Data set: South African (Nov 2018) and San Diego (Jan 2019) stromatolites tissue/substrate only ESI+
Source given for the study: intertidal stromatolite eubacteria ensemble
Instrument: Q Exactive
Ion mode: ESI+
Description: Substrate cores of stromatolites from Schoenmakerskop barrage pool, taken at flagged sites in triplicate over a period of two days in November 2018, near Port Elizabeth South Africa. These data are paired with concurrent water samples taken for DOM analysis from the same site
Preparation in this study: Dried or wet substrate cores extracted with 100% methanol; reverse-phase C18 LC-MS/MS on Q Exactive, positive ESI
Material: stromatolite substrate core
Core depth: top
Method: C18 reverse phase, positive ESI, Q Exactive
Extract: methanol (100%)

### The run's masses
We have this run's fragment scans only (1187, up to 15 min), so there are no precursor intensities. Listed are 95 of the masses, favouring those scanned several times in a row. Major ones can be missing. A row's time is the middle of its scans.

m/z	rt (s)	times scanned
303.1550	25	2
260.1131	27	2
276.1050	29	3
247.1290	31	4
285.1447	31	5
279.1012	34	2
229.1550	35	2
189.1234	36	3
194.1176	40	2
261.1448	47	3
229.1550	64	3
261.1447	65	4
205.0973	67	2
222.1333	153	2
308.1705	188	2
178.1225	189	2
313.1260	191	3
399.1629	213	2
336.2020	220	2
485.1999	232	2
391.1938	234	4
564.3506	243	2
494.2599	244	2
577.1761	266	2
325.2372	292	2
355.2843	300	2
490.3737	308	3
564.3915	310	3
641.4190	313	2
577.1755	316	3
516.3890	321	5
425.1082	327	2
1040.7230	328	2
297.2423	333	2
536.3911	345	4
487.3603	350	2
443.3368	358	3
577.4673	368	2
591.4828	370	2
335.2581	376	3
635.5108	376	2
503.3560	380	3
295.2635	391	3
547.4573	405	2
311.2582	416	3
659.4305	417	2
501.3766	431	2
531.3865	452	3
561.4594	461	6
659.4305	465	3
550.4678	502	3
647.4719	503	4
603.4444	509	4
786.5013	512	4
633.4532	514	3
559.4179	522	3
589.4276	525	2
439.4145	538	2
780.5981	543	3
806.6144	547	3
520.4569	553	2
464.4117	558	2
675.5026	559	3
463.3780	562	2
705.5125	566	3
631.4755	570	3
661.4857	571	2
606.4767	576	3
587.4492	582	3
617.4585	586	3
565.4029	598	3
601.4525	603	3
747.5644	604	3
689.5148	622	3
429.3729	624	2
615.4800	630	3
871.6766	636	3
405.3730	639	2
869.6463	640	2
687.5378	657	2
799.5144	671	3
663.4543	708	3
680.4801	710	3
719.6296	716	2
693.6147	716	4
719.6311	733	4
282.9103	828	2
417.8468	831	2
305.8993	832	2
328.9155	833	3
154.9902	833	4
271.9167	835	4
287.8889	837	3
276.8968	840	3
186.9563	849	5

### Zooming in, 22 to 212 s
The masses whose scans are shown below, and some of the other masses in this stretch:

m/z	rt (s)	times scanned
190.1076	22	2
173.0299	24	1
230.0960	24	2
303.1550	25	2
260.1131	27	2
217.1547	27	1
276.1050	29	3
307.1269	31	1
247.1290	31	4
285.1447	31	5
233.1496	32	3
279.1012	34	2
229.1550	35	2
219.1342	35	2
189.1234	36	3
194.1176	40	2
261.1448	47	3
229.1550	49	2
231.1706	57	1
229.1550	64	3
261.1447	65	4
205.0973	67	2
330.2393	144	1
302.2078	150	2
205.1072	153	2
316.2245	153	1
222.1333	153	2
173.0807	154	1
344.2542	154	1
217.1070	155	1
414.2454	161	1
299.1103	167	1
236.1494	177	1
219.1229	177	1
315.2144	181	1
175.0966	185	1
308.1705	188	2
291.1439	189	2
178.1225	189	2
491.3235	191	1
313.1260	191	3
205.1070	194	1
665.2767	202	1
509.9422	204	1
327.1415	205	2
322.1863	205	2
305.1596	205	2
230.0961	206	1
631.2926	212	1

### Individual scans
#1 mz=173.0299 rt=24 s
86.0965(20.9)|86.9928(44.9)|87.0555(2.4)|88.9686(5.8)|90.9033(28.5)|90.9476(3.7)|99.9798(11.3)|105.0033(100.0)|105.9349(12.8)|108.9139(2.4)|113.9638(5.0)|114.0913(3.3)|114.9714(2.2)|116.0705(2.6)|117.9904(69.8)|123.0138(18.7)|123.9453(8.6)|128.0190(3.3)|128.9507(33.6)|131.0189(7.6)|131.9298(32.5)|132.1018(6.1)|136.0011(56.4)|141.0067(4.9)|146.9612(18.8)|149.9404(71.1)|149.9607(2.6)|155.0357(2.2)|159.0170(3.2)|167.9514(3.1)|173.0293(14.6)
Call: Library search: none. No confident formula.

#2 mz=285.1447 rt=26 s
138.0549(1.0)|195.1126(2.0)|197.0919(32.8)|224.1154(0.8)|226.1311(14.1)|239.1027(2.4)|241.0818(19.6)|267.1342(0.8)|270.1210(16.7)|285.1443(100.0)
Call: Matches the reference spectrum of Palythene. Formula C13H20N2O5, ion [M+H]+, structure CC=CNC1=C(OC)C(=NCC(=O)O)CC(O)(CO)C1. Ambiguous: CCC=NC1=C(OC)C(=NCC(=O)O)CC(O)(CO)C1 fits too.
Peaks:
  285.1443: precursor
  270.1210: C12H18N2O5+•
  267.1342: C13H19N2O4+ (loss of H2O)
  241.0818: C10H13N2O5+ (loss of C3H8)
  239.1027: C11H15N2O4+ (loss of C2H6O)
  226.1311: C11H18N2O3+•
  197.0919: C9H13N2O3+ (loss of C4H8O2)
  195.1126: C10H15N2O2+ (loss of C3H6O3)
  138.0549: C7H8NO2+

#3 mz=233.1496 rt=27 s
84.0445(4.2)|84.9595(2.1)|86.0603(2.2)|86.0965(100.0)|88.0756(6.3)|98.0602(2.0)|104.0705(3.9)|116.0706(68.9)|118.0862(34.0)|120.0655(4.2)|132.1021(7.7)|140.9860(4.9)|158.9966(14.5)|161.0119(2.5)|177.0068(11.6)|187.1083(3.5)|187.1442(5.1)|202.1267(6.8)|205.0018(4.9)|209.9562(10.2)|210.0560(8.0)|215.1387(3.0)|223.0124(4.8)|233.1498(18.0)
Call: Likely formula C10H20N2O4 ([M+H]+, ion C10H21N2O4+).
Peaks:
  233.1498: precursor
  187.1442: C9H19N2O2+ (loss of CH2O2)
  132.1021: C6H14NO2+
  120.0655: C4H10NO3+
  118.0862: C5H12NO2+
  116.0706: C5H10NO2+
  88.0756: C4H10NO+
  86.0965: C5H12N+
  84.0445: C4H6NO+

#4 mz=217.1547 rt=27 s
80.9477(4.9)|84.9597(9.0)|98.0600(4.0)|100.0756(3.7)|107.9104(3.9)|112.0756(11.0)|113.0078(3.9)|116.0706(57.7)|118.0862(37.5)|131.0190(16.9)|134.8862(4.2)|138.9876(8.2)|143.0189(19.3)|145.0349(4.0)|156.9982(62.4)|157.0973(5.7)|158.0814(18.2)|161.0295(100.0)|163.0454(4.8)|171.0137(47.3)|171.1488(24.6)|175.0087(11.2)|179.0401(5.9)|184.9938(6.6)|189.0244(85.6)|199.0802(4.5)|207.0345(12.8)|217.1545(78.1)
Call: Best ion formula, uncertain: C10H21N2O3+. A better scan would help confirm this. Much of the strong signal is not assigned to this ion.

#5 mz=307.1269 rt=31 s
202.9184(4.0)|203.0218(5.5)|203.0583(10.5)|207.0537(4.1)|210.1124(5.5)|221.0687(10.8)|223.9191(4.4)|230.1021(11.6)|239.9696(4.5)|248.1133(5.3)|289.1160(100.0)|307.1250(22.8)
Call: Appears at about the same time as scan 2, and the two masses fit one molecule, C13H20N2O5, as [M+H]+ there and [M+Na]+ here. The ion is then C13H20N2NaO5+.
Peaks:
  307.1250: precursor
  289.1160: C13H18N2NaO4+ (loss of H2O)
  230.1021: C10H16NO5+ (loss of C3H4NNa)
  210.1124: C11H16NO3+ (loss of C2H4NNaO2)
Structure candidates for C13H20N2O5 [M+Na]+, most likely first:
  Palythene, CC=CNC1=C(OC)C(=NCC(=O)O)CC(O)(CO)C1, p=0.19
  COC1=C(NCC(=O)O)CCCCCC1=NCC(=O)O, p=0.05
  not listed, p=0.76

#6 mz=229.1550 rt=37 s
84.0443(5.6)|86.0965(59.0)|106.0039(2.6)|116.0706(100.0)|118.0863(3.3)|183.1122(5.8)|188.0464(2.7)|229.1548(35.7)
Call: [M+H]+ of C11H20N2O3; a weak lead is H-Ile-Pro-OH, CCC(C)C(N)C(=O)N1CCCC1C(=O)O or something close to it. Likely class: Carboxylic acids and derivatives.
Peaks:
  229.1548: precursor
  183.1122: C9H15N2O2+ (loss of C2H6O)
  116.0706: C5H10NO2+
  86.0965: C5H12N+
  84.0443: C4H6NO+
Structure candidates for C11H20N2O3 [M+H]+, most likely first:
  H-Ile-Pro-OH, CCC(C)C(N)C(=O)N1CCCC1C(=O)O, p=0.18
  Leucylproline, CC(C)CC(N)C(=O)N1CCCC1C(=O)O, p=0.14
  not listed, p=0.68

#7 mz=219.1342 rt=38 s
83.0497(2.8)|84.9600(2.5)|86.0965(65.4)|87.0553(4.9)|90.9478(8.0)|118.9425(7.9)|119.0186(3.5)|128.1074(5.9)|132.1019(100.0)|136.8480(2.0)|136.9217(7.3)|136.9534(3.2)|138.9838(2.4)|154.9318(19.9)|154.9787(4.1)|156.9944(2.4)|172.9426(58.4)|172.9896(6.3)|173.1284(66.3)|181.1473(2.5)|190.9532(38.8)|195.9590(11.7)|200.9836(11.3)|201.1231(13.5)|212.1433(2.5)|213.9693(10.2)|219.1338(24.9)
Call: The ion is C9H19N2O4+. A better scan would help confirm this.
Peaks:
  219.1338: precursor
  201.1231: C9H17N2O3+ (loss of H2O)
  173.1284: C8H17N2O2+ (loss of CH2O2)
  132.1019: C6H14NO2+ (loss of C3H5NO2)
  128.1074: C7H14NO+ (loss of C2H5NO3)
  87.0553: C3H7N2O+
  86.0965: C5H12N+

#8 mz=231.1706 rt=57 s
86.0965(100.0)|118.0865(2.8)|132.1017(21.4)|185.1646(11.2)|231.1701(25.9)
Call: [M+H]+ of C11H22N2O3; a weak lead is H-Ile-Val-OH, CCC(C)C(N)C(=O)NC(C(=O)O)C(C)C or something close to it.
Peaks:
  231.1701: precursor
  185.1646: C10H21N2O+ (loss of CH2O2)
  132.1017: C6H14NO2+ (loss of C5H9NO)
  86.0965: C5H12N+

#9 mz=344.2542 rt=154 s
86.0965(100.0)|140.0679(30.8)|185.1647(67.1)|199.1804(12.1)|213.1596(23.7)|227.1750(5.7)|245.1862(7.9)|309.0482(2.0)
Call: [M+H]+ of C17H33N3O4; a weak lead is Val-Leu-Ile, CCC(C)C(NC(=O)C(CC(C)C)NC(=O)C(N)C(C)C)C(=O)O or something close to it.
Peaks:
  245.1862: C12H25N2O3+ (loss of C5H9NO)
  227.1750: C12H23N2O2+
  213.1596: C11H21N2O2+
  199.1804: C11H23N2O+
  185.1647: C10H21N2O+
  86.0965: C5H12N+

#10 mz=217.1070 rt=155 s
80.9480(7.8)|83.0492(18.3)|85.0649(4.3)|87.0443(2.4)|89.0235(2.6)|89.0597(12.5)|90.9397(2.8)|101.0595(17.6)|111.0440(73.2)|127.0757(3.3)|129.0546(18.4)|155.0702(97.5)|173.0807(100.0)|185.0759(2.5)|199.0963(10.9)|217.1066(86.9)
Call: Tentatively Lactone G (AA-DEG), O=C1CCCCC(=O)OCCOCCO1 (C10H16O5, [M+H]+).
Peaks:
  217.1066: precursor
  199.0963: C10H15O4+ (loss of H2O)
  173.0807: C8H13O4+ (loss of C2H4O)
  155.0702: C8H11O3+ (loss of C2H6O2)
  129.0546: C6H9O3+ (loss of C4H8O2)
  111.0440: C6H7O2+
  101.0595: C5H9O2+
  89.0597: C4H9O2+
  85.0649: C5H9O+
  83.0492: C5H7O+
Structure candidates for C10H16O5 [M+H]+, most likely first:
  Lactone G (AA-DEG), O=C1CCCCC(=O)OCCOCCO1, p=0.62
  not listed, p=0.38

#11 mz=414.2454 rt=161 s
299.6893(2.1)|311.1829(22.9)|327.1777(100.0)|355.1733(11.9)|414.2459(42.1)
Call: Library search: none. Formula candidates: C25H36NO2S+ 0.22.

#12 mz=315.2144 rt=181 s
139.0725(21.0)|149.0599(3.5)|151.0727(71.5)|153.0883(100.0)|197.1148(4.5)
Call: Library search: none. Formula candidates: C15H32NaO5+ 0.21.

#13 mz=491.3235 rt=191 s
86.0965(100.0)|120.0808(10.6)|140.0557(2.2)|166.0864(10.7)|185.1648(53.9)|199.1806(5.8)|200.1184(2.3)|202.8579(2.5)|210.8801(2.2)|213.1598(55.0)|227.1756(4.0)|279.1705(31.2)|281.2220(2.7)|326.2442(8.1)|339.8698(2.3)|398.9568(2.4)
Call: [M+H]+ of C26H42N4O5; a weak lead is CC(C)CC(N)C(=O)NC(CC(C)C)C(=O)NC(C(=O)NC(Cc1ccccc1)C(=O)O)C(C)C or something close to it. Likely class: Polypeptides.
Peaks:
  326.2442: C17H32N3O3+
  279.1705: C15H23N2O3+
  213.1598: C11H21N2O2+
  199.1806: C11H23N2O+
  185.1648: C10H21N2O+
  166.0864: C9H12NO2+
  120.0808: C8H10N+
  86.0965: C5H12N+

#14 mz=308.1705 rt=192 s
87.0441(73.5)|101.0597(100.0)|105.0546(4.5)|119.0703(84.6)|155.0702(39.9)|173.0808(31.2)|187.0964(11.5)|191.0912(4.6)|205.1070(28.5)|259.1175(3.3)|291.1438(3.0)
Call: Tentatively COC(=O)CC(C)OC(=O)CC(C)OC(=O)CC(C)O (C13H22O7, [M+NH4]+).
Peaks:
  205.1070: C9H17O5+
  191.0912: C8H15O5+
  187.0964: C9H15O4+
  173.0808: C8H13O4+
  155.0702: C8H11O3+
  119.0703: C5H11O3+
  105.0546: C4H9O3+
  101.0597: C5H9O2+
  87.0441: C4H7O2+
Structure candidates for C13H22O7 [M+NH4]+, most likely first:
  COC(=O)CC(C)OC(=O)CC(C)OC(=O)CC(C)O, p=0.51
  not listed, p=0.49

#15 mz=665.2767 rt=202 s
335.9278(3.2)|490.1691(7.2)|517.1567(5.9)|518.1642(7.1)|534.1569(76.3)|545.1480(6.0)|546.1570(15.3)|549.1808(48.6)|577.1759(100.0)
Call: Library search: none. Formula candidates: C28H45N2O16+ 0.71. If C28H45N2O16+: fragment formulas: 577.1759 C24H33O16+, 549.1808 C23H33O15+, 518.1642 C25H28NO11+, 517.1567 C22H29O14+.

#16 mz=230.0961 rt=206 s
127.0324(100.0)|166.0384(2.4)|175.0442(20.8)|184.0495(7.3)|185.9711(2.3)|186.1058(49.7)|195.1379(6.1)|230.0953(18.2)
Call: The ion is C9H16N3O2S+.
Peaks:
  230.0953: precursor
  186.1058: C8H16N3S+ (loss of CO2)
  127.0324: C5H7N2S+

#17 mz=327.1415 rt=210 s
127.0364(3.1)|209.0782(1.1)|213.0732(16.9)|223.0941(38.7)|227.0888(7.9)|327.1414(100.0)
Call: Likely formula C14H24O7 ([M+Na]+, ion C14H24NaO7+).
Peaks:
  327.1414: precursor
  227.0888: C9H16NaO5+
  223.0941: C10H16NaO4+
  213.0732: C8H14NaO5+
  127.0364: C4H8NaO3+
Structure candidates for C14H24O7 [M+Na]+, most likely first:
  CCOC(=O)CC(C)OC(=O)CC(C)OC(=O)CC(C)O, p=0.35
  not listed, p=0.65

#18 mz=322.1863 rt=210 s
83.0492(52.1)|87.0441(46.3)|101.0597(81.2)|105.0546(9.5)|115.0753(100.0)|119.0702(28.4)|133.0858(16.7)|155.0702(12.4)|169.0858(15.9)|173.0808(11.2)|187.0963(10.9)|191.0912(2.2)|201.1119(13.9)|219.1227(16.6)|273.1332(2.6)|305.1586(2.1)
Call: Comes out with scan 17, and together they fit one molecule, C14H24O7, as [M+Na]+ there and [M+NH4]+ here. The ion is then C14H28NO7+.
Peaks:
  219.1227: C10H19O5+
  201.1119: C10H17O4+
  187.0963: C9H15O4+
  173.0808: C8H13O4+
  169.0858: C9H13O3+
  155.0702: C8H11O3+
  133.0858: C6H13O3+
  119.0702: C5H11O3+
  115.0753: C6H11O2+
  105.0546: C4H9O3+
  101.0597: C5H9O2+
  87.0441: C4H7O2+
  83.0492: C5H7O+
Structure candidates for C14H24O7 [M+NH4]+, most likely first:
  COC(=O)CC(C)OC(=O)CC(C)OC(=O)CC(C)OC, p=0.14
  CCC(CC(=O)OC(C)CC(=O)OC)OC(=O)CC(C)O (in silico), p=0.03
  not listed, p=0.83

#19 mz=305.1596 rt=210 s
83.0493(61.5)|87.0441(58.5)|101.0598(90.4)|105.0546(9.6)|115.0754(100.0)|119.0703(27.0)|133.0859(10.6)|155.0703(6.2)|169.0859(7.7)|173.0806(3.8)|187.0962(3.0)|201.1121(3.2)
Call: Comes out with scan 17, and together they fit one molecule, C14H24O7, as [M+Na]+ there and [M+H]+ here. The ion is then C14H25O7+.
Peaks:
  169.0859: C9H13O3+
  155.0703: C8H11O3+
  133.0859: C6H13O3+
  119.0703: C5H11O3+
  115.0754: C6H11O2+
  105.0546: C4H9O3+
  101.0598: C5H9O2+
  87.0441: C4H7O2+
  83.0493: C5H7O+

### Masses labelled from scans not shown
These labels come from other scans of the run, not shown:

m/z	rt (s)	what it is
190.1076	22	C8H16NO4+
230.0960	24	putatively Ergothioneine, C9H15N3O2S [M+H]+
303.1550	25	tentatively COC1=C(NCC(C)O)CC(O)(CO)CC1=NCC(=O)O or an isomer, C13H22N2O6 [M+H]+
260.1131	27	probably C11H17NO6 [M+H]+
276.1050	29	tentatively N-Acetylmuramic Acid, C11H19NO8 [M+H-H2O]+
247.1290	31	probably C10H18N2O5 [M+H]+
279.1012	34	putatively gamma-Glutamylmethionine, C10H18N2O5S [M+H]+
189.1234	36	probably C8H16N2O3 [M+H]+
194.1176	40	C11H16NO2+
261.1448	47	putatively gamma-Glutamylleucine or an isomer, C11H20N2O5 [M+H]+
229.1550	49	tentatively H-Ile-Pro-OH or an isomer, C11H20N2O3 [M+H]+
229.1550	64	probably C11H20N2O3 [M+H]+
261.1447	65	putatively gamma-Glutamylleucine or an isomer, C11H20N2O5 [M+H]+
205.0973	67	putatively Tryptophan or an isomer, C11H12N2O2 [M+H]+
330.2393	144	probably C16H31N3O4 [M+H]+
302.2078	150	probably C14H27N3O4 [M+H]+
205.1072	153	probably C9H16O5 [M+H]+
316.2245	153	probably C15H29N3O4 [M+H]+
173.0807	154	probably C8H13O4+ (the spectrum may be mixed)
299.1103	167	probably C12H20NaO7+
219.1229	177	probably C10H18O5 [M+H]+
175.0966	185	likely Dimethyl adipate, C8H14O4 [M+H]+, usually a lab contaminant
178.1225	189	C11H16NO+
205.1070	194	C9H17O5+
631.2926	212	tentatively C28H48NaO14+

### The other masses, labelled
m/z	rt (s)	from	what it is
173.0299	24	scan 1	unknown
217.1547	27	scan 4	tentatively C10H21N2O3+ (the spectrum may be mixed)
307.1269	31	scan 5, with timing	probably [M+Na]+ of the molecule that gives 285.1447 (putatively Palythene or an isomer)
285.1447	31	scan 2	putatively Palythene or an isomer, C13H20N2O5 [M+H]+
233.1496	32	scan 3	probably C10H20N2O4 [M+H]+
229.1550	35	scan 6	tentatively H-Ile-Pro-OH or an isomer, C11H20N2O3 [M+H]+
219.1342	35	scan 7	probably C9H19N2O4+
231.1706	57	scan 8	tentatively H-Ile-Val-OH or an isomer, C11H22N2O3 [M+H]+
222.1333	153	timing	probably [M+NH4]+ of the molecule that gives 205.1072 (C9H16O5)
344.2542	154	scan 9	tentatively Val-Leu-Ile or an isomer, C17H33N3O4 [M+H]+
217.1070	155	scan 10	tentatively Lactone G (AA-DEG), C10H16O5 [M+H]+, usually a lab contaminant
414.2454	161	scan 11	unknown
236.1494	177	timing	probably [M+NH4]+ of the molecule that gives 219.1229 (C10H18O5)
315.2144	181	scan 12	unknown
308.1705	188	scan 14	tentatively COC(=O)CC(C)OC(=O)CC(C)OC(=O)CC(C)O, C13H22O7 [M+NH4]+
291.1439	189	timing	probably [M+H]+ of the molecule that gives 308.1705 (tentatively COC(=O)CC(C)OC(=O)CC(C)OC(=O)CC(C)O)
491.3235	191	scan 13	tentatively CC(C)CC(N)C(=O)NC(CC(C)C)C(=O)NC(C(=O)NC(Cc1ccccc1)C(=O)O)C(C)C or an isomer, C26H42N4O5 [M+H]+
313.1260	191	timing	probably [M+Na]+ of the molecule that gives 308.1705 (tentatively COC(=O)CC(C)OC(=O)CC(C)OC(=O)CC(C)O)
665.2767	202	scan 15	unknown
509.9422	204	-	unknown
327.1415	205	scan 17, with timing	probably [M+Na]+ of the molecule that gives 305.1596 (C14H24O7)
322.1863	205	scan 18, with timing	probably [M+NH4]+ of the molecule that gives 305.1596 (C14H24O7)
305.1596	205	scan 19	probably C14H24O7 [M+H]+
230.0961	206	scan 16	C9H16N3O2S+

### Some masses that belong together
- At 31 s, 2 masses probably come from one molecule, putatively Palythene or an isomer (C13H20N2O5): 285.1447 [M+H]+ and 307.1269 [M+Na]+.
- At 153 s, 2 masses probably come from one molecule, C9H16O5: 205.1072 [M+H]+ and 222.1333 [M+NH4]+.
- At 177 s, 2 masses probably come from one molecule, C10H18O5: 219.1229 [M+H]+ and 236.1494 [M+NH4]+.
- At 188 s, 3 masses probably come from one molecule, tentatively COC(=O)CC(C)OC(=O)CC(C)OC(=O)CC(C)O (C13H22O7): 308.1705 [M+NH4]+, 291.1439 [M+H]+ and 313.1260 [M+Na]+.
- At 205 s, 3 masses probably come from one molecule, C14H24O7: 305.1596 [M+H]+, 327.1415 [M+Na]+ and 322.1863 [M+NH4]+.